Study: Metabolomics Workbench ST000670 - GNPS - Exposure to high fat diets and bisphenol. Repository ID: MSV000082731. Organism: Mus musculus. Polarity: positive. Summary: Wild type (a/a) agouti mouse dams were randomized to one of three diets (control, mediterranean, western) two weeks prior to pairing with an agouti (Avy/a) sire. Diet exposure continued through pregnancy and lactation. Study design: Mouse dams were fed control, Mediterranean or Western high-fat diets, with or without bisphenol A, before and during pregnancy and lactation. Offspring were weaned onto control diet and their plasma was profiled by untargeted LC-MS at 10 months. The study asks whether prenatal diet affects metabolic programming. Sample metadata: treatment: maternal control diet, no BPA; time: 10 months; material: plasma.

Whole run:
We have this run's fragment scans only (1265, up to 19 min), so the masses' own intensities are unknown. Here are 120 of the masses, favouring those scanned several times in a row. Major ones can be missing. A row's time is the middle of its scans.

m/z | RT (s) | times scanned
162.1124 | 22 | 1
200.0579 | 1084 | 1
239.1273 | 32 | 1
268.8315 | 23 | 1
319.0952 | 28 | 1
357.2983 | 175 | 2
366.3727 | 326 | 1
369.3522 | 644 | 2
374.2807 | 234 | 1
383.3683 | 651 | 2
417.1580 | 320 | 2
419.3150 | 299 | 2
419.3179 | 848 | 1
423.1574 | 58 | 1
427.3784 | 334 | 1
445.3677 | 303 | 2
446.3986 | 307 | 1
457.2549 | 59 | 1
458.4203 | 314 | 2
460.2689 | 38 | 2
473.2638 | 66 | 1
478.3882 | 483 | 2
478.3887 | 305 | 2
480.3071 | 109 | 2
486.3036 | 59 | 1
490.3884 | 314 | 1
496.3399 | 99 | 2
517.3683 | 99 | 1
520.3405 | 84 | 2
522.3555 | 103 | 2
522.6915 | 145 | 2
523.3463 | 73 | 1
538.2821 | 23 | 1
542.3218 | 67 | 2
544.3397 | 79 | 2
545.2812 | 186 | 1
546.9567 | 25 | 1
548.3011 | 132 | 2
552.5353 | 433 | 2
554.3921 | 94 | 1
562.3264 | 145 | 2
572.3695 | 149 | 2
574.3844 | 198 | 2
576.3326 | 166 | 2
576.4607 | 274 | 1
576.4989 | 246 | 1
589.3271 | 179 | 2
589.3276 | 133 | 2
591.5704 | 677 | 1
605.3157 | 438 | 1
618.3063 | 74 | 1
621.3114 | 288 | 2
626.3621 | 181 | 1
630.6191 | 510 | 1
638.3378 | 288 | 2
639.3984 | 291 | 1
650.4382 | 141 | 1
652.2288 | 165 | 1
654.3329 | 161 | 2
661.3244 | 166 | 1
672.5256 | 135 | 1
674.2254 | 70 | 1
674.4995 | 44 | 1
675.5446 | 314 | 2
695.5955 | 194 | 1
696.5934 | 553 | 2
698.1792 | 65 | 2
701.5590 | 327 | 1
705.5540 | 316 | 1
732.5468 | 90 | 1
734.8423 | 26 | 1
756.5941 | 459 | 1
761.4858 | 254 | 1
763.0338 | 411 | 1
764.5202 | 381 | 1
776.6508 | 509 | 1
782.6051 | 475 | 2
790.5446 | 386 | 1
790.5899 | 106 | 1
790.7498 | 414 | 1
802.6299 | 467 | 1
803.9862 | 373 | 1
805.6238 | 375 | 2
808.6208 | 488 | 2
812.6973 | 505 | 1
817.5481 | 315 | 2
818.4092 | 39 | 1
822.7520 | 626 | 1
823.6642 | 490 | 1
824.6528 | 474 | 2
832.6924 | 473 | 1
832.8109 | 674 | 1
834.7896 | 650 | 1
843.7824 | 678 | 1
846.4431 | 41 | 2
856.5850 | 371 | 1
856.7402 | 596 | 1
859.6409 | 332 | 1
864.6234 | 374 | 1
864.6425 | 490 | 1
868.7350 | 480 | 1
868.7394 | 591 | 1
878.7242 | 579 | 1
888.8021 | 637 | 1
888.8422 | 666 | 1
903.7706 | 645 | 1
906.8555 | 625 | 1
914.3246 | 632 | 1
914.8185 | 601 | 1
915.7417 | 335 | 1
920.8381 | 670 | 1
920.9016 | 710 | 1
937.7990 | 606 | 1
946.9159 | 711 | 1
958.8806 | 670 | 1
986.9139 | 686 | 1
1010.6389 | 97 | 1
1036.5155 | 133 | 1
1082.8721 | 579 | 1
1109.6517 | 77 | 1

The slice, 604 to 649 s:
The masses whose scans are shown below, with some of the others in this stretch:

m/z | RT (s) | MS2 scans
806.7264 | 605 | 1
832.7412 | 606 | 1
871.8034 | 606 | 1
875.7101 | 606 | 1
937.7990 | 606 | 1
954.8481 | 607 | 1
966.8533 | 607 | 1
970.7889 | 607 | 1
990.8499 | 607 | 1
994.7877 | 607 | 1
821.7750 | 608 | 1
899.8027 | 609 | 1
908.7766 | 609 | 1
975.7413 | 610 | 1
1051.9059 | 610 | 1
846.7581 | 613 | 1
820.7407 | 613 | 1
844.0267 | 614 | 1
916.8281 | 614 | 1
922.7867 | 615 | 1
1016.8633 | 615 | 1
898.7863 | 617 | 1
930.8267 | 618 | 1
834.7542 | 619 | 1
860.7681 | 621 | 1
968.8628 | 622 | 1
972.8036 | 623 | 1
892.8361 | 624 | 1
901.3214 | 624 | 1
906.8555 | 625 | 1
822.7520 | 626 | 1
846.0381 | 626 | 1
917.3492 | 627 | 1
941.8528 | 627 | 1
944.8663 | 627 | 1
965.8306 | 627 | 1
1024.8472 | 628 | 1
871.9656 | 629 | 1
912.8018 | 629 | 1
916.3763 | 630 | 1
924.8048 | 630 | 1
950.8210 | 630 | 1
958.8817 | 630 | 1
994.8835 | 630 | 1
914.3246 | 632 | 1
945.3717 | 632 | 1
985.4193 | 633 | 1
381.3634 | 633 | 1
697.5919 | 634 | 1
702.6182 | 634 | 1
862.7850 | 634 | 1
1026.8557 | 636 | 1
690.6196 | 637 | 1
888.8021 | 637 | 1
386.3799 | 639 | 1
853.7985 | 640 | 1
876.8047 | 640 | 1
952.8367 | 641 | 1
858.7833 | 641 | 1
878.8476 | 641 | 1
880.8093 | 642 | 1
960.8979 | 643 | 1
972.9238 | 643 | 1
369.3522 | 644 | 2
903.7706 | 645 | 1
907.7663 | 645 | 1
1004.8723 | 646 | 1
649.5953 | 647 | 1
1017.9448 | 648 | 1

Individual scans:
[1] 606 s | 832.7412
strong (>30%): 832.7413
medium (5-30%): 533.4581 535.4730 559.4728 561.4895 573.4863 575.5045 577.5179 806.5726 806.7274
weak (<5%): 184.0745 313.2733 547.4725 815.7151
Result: The ion is C52H98NO6+. Class: Glycerolipids.
Fragment ions:
- m/z 313.2733 C19H37O3+
- m/z 533.4581 C34H61O4+
- m/z 535.4730 C34H63O4+
- m/z 547.4725 C35H63O4+
- m/z 559.4728 C36H63O4+
- m/z 561.4895 C36H65O4+
- m/z 573.4863 C37H65O4+
- m/z 575.5045 C37H67O4+
- m/z 577.5179 C37H69O4+
- m/z 806.7274 C50H96NO6+ (loss of C2H2)
- m/z 815.7151 C52H95O6+ (loss of NH3)
- m/z 832.7413 precursor

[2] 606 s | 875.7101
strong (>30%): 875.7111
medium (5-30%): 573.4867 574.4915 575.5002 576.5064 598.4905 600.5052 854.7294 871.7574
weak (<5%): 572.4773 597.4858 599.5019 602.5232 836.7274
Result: Ion formula probably C55H96NaO6+.
Fragment ions:
- m/z 575.5002 C35H68NaO4+
- m/z 598.4905 C37H67NaO4+•
- m/z 875.7111 precursor

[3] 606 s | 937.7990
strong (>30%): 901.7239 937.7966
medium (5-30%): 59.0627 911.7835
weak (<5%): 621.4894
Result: The ion is C59H105N2O6+. Another ion of the same compound would help confirm this.

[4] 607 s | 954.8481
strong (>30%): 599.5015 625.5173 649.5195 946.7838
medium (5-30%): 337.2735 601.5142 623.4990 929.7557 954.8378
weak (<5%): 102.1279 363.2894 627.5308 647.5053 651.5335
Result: Ion formula probably C61H112NO6+. A better scan would help confirm this. Much of the strong signal is not assigned to this ion.

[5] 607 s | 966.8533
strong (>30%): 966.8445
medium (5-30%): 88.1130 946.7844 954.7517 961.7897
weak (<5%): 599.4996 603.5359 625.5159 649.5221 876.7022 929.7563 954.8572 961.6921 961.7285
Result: Ion formula probably C62H112NO6+.

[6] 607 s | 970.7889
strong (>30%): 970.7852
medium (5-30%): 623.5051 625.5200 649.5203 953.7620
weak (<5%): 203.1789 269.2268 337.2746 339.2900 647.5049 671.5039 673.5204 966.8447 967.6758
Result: [M+NH4]+ of TG 60:11, C63H100O6 (rule-based lipid annotation).
Fragment ions:
- m/z 203.1789 C15H23+
- m/z 269.2268 C20H29+
- m/z 337.2746 C21H37O3+
- m/z 339.2900 C21H39O3+
- m/z 623.5051 C41H67O4+
- m/z 625.5200 C41H69O4+
- m/z 647.5049 C43H67O4+
- m/z 649.5203 C43H69O4+
- m/z 671.5039 C45H67O4+
- m/z 673.5204 C45H69O4+
- m/z 953.7620 C63H101O6+ (loss of NH3)
- m/z 970.7852 precursor

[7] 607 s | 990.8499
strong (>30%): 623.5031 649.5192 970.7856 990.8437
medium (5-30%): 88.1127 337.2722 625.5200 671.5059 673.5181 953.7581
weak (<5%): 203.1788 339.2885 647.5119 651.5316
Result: Ion formula probably C64H112NO6+.
Fragment ions:
- m/z 337.2722 C21H37O3+
- m/z 339.2885 C21H39O3+
- m/z 623.5031 C41H67O4+
- m/z 625.5200 C41H69O4+
- m/z 649.5192 C43H69O4+
- m/z 990.8437 precursor

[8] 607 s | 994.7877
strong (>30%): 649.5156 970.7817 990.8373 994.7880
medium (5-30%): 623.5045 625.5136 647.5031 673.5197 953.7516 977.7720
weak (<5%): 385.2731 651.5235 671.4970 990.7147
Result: The ion is C65H104NO6+.

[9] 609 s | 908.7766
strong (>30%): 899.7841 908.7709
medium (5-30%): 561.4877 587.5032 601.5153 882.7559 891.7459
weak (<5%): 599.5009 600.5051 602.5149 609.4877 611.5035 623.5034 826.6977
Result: The ion is C58H102NO6+. Class: Glycerolipids.
Fragment ions:
- m/z 561.4877 C36H65O4+
- m/z 587.5032 C38H67O4+
- m/z 599.5009 C39H67O4+
- m/z 602.5149 C38H68NO4+
- m/z 609.4877 C40H65O4+
- m/z 611.5035 C40H67O4+
- m/z 623.5034 C41H67O4+
- m/z 826.6977 C52H92NO6+ (loss of C6H10)
- m/z 882.7559 C56H100NO6+ (loss of C2H2)
- m/z 891.7459 C58H99O6+ (loss of NH3)
- m/z 908.7709 precursor

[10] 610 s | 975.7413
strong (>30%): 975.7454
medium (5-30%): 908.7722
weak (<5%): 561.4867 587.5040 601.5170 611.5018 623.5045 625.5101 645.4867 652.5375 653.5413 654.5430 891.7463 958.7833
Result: Comes out with scan 6, and the two masses fit one molecule, C63H100O6, as [M+NH4]+ there and [M+Na]+ here. From this scan alone: Ion formula probably C65H99O6+. A better scan would help confirm this.

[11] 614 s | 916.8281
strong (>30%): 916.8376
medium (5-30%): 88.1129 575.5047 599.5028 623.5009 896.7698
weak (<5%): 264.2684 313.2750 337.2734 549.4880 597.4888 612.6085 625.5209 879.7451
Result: Ion formula probably C58H110NO6+.
Fragment ions:
- m/z 264.2684 C18H34N+
- m/z 313.2750 C19H37O3+
- m/z 337.2734 C21H37O3+
- m/z 549.4880 C35H65O4+
- m/z 575.5047 C37H67O4+
- m/z 612.6085 C42H78NO+
- m/z 916.8376 precursor

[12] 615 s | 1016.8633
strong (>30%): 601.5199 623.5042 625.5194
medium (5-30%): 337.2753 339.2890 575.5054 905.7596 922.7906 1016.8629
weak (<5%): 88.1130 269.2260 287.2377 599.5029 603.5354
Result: Ion formula probably C66H114NO6+.
Fragment ions:
- m/z 287.2377 C20H31O+
- m/z 337.2753 C21H37O3+
- m/z 339.2890 C21H39O3+
- m/z 575.5054 C37H67O4+
- m/z 601.5199 C39H69O4+
- m/z 623.5042 C41H67O4+
- m/z 625.5194 C41H69O4+
- m/z 905.7596 C59H101O6+ (loss of C7H13N)
- m/z 922.7906 C59H104NO6+ (loss of C7H10)
- m/z 1016.8629 precursor

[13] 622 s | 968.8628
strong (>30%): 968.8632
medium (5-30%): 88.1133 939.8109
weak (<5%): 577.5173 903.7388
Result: Ion formula probably C62H114NO6+. A better scan would help confirm this.

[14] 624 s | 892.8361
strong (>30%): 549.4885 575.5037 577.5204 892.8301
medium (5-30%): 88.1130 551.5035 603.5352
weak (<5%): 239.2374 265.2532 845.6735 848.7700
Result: The ion is C56H110NO6+. Class: Glycerolipids.
Fragment ions:
- m/z 549.4885 C35H65O4+
- m/z 551.5035 C35H67O4+
- m/z 577.5204 C37H69O4+
- m/z 892.8301 precursor

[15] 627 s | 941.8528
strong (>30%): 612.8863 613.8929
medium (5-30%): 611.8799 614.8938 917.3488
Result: Ion formula probably C61H113O6+. Another ion of the same compound would help confirm this. Much of the strong signal is not assigned to this ion.

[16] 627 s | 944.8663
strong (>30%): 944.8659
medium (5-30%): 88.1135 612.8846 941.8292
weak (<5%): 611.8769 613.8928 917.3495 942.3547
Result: Ion formula probably C60H114NO6+. A better scan would help confirm this.

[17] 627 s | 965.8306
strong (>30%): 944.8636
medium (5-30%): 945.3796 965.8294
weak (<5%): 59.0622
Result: The ion is C61H109N2O6+. Another ion of the same compound would help confirm this. Much of the strong signal is not assigned to this ion.

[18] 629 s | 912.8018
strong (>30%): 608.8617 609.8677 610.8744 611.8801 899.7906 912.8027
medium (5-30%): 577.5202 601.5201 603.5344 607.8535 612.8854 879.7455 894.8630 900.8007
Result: Ion formula probably C58H106NO6+. Much of the strong signal is not assigned to this ion.

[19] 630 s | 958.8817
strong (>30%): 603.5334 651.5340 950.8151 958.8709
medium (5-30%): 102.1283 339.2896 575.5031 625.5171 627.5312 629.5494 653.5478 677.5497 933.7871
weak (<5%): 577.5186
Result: Ion formula probably C61H116NO6+.
Fragment ions:
- m/z 339.2896 C21H39O3+
- m/z 575.5031 C37H67O4+
- m/z 577.5186 C37H69O4+
- m/z 603.5334 C39H71O4+
- m/z 629.5494 C41H73O4+
- m/z 958.8709 precursor

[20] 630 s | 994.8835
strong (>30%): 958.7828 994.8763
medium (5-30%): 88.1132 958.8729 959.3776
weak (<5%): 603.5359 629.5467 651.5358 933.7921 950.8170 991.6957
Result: Ion formula probably C64H116NO6+. A better scan would help confirm this.

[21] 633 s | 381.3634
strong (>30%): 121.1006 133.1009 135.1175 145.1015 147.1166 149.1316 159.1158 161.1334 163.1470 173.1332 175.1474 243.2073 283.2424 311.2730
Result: Small ions: 173.1332 C13H17+, 161.1334 C12H17+, 147.1166 C11H15+, 145.1015 C11H13+, 135.1175 C10H15+, 133.1009 C10H13+, 121.1006 C9H13+.

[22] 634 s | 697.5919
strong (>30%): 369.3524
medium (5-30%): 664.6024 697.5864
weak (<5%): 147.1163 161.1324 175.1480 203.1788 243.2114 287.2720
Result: Likely the lipid CE 22:6 (C49H76O2, [M+H]+).
Fragment ions:
- m/z 369.3524 C27H45+
- m/z 697.5864 precursor

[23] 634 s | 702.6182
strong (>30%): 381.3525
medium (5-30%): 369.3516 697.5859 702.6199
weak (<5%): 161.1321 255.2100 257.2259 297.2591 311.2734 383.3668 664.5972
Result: [M+NH4]+ of C48H76O2; probably SE 28:2/20:4, CCC=CCC=CCC=CCC=CCCCCCCC(=O)OC1CCC2(C)C(=CCC3C2CCC2(C)C(C(C)C=CC(C)C(C)C)CCC32)C1 or a near isomer. Class: Steroids and steroid derivatives.
Fragment ions:
- m/z 297.2591 C22H33+
- m/z 369.3516 C27H45+
- m/z 381.3525 C28H45+
- m/z 702.6199 precursor

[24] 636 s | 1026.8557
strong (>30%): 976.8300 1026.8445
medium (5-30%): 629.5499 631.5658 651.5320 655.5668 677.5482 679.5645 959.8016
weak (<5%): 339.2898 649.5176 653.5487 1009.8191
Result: Ion formula probably C67H112NO6+.
Fragment ions:
- m/z 629.5499 C41H73O4+
- m/z 631.5658 C41H75O4+
- m/z 649.5176 C43H69O4+
- m/z 651.5320 C43H71O4+
- m/z 653.5487 C43H73O4+
- m/z 655.5668 C43H75O4+
- m/z 677.5482 C45H73O4+
- m/z 679.5645 C45H75O4+
- m/z 959.8016 C63H107O6+ (loss of C4H5N)
- m/z 976.8300 C63H110NO6+ (loss of C4H2)
- m/z 1026.8445 precursor

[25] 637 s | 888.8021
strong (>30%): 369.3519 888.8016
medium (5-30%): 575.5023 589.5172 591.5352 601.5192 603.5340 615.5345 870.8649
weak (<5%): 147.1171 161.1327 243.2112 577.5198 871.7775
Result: triacylglycerol; TG 53:3; C56H102O6; [M+NH4]+. Sum composition; the individual chains are not resolved.
Fragment ions:
- m/z 147.1171 C11H15+
- m/z 161.1327 C12H17+
- m/z 243.2112 C18H27+
- m/z 369.3519 C27H45+
- m/z 575.5023 C37H67O4+
- m/z 577.5198 C37H69O4+
- m/z 589.5172 C38H69O4+
- m/z 591.5352 C38H71O4+
- m/z 601.5192 C39H69O4+
- m/z 603.5340 C39H71O4+
- m/z 615.5345 C40H71O4+
- m/z 871.7775 C56H103O6+ (loss of NH3)
- m/z 888.8016 precursor

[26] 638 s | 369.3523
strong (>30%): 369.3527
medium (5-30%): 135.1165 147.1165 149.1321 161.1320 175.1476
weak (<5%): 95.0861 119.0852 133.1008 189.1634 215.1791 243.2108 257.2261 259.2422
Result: The ion is C27H45+.
Fragment ions:
- m/z 95.0861 C7H11+
- m/z 119.0852 C9H11+
- m/z 133.1008 C10H13+
- m/z 135.1165 C10H15+
- m/z 147.1165 C11H15+
- m/z 149.1321 C11H17+
- m/z 161.1320 C12H17+
- m/z 175.1476 C13H19+ (loss of C14H26)
- m/z 189.1634 C14H21+ (loss of C13H24)
- m/z 215.1791 C16H23+ (loss of C11H22)
- m/z 243.2108 C18H27+ (loss of C9H18)
- m/z 257.2261 C19H29+ (loss of C8H16)
- m/z 259.2422 C19H31+ (loss of C8H14)
- m/z 369.3527 precursor

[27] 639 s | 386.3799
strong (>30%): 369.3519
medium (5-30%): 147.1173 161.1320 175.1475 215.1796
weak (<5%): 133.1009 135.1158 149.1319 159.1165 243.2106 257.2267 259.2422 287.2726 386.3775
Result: The ion is C27H48N+.
Fragment ions:
- m/z 147.1173 C11H15+
- m/z 161.1320 C12H17+
- m/z 175.1475 C13H19+
- m/z 215.1796 C16H23+ (loss of C11H25N)
- m/z 369.3519 C27H45+ (loss of NH3)
- m/z 386.3775 precursor

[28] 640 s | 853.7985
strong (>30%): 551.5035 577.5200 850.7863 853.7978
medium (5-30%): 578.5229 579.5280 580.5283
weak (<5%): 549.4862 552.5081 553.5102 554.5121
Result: Ion formula probably C52H105N2O6+. Another ion of the same compound would help confirm this.

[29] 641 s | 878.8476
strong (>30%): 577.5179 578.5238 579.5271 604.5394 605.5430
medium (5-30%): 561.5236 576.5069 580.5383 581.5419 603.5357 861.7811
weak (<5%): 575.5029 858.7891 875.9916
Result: Ion formula probably C56H112NO5+.

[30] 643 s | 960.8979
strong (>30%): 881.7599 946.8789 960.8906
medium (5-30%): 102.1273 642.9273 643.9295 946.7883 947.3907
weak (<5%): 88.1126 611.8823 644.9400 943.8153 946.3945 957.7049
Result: Ion formula probably C61H118NO6+.
Fragment ions:
- m/z 946.8789 C60H116NO6+ (loss of CH2)
- m/z 960.8906 precursor

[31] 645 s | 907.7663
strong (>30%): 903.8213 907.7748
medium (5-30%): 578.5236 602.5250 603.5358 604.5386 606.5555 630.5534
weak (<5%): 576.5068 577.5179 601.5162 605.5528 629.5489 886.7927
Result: Ion formula probably C57H104NaO6+. Class: Glycerolipids.
Fragment ions:
- m/z 605.5528 C39H73O4+
- m/z 907.7748 precursor

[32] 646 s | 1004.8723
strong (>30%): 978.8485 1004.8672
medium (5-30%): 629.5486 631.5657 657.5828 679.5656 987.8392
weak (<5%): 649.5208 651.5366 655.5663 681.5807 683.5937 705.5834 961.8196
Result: Ion formula probably C65H114NO6+. A better scan would help confirm this.
Fragment ions:
- m/z 629.5486 C41H73O4+
- m/z 631.5657 C41H75O4+
- m/z 649.5208 C43H69O4+
- m/z 651.5366 C43H71O4+
- m/z 655.5663 C43H75O4+
- m/z 657.5828 C43H77O4+
- m/z 679.5656 C45H75O4+
- m/z 681.5807 C45H77O4+
- m/z 683.5937 C45H79O4+
- m/z 705.5834 C47H77O4+
- m/z 961.8196 C63H109O6+ (loss of C2H5N)
- m/z 978.8485 C63H112NO6+ (loss of C2H2)
- m/z 987.8392 C65H111O6+ (loss of NH3)
- m/z 1004.8672 precursor

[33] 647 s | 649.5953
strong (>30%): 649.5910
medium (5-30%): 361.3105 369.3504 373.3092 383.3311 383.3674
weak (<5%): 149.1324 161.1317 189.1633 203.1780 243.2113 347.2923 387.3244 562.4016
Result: Likely the lipid CE 18:2 (C45H76O2, [M+H]+).
Fragment ions:
- m/z 149.1324 C11H17+
- m/z 161.1317 C12H17+
- m/z 189.1633 C14H21+
- m/z 243.2113 C18H27+
- m/z 361.3105 C24H41O2+
- m/z 369.3504 C27H45+
- m/z 373.3092 C25H41O2+
- m/z 383.3311 C27H43O+
- m/z 383.3674 C28H47+
- m/z 387.3244 C26H43O2+
- m/z 649.5910 precursor

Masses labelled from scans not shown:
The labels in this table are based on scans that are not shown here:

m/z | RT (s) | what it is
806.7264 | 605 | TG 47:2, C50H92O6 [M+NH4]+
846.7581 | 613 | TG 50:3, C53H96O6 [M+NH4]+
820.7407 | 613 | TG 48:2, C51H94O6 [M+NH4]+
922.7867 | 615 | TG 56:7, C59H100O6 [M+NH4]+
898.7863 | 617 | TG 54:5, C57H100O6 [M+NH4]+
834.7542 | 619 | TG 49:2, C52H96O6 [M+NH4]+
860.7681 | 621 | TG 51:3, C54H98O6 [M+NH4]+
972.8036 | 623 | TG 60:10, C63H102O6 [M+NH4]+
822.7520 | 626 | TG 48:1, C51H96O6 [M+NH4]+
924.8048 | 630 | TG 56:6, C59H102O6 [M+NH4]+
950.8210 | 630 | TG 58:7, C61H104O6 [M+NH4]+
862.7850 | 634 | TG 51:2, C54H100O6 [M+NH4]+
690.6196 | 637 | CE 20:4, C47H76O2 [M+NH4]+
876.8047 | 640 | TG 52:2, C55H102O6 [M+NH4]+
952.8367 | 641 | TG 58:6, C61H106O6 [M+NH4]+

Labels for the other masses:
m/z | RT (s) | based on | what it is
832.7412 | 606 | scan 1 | C52H98NO6+
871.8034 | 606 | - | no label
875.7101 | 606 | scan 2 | tentatively C55H96NaO6+
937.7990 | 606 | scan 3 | probably C59H105N2O6+
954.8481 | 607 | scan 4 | tentatively C61H112NO6+ (the spectrum may be mixed)
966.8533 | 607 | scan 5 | tentatively C62H112NO6+
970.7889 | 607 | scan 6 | TG 60:11, C63H100O6 [M+NH4]+
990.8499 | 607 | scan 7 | tentatively C64H112NO6+
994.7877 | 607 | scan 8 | probably C65H104NO6+
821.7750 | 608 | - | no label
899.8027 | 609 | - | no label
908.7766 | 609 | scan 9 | C58H102NO6+
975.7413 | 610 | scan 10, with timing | tentatively C65H99O6+, though it may just be [M+Na]+ of the molecule that gives 970.7889 (TG 60:11)
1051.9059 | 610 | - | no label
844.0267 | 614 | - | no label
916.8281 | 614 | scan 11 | tentatively C58H110NO6+
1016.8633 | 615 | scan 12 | tentatively C66H114NO6+
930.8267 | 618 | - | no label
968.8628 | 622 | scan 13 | tentatively C62H114NO6+
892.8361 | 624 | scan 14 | C56H110NO6+
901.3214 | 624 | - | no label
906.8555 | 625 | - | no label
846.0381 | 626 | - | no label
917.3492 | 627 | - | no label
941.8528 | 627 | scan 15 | tentatively C61H113O6+ (the spectrum may be mixed)
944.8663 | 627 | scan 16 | tentatively C60H114NO6+
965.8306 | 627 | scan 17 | probably C61H109N2O6+ (the spectrum may be mixed)
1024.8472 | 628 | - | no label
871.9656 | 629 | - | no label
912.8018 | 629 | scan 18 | tentatively C58H106NO6+ (the spectrum may be mixed)
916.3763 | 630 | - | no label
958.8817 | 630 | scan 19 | tentatively C61H116NO6+
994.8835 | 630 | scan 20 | tentatively C64H116NO6+
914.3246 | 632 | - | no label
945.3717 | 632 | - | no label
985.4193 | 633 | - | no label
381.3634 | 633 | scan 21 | no label
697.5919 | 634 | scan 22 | likely CE 22:6, C49H76O2 [M+H]+
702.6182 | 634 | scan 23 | likely SE 28:2/20:4 or an isomer, C48H76O2 [M+NH4]+
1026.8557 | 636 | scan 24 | tentatively C67H112NO6+
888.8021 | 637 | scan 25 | TG 53:3, C56H102O6 [M+NH4]+
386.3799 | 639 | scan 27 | C27H48N+
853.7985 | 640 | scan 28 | tentatively C52H105N2O6+
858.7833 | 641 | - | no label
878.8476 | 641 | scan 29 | tentatively C56H112NO5+
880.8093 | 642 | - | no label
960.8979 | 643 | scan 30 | tentatively C61H118NO6+
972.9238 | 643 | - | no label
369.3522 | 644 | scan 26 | C27H45+
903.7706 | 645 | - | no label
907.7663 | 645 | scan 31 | tentatively C57H104NaO6+
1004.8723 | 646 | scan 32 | tentatively C65H114NO6+
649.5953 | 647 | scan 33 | likely CE 18:2, C45H76O2 [M+H]+
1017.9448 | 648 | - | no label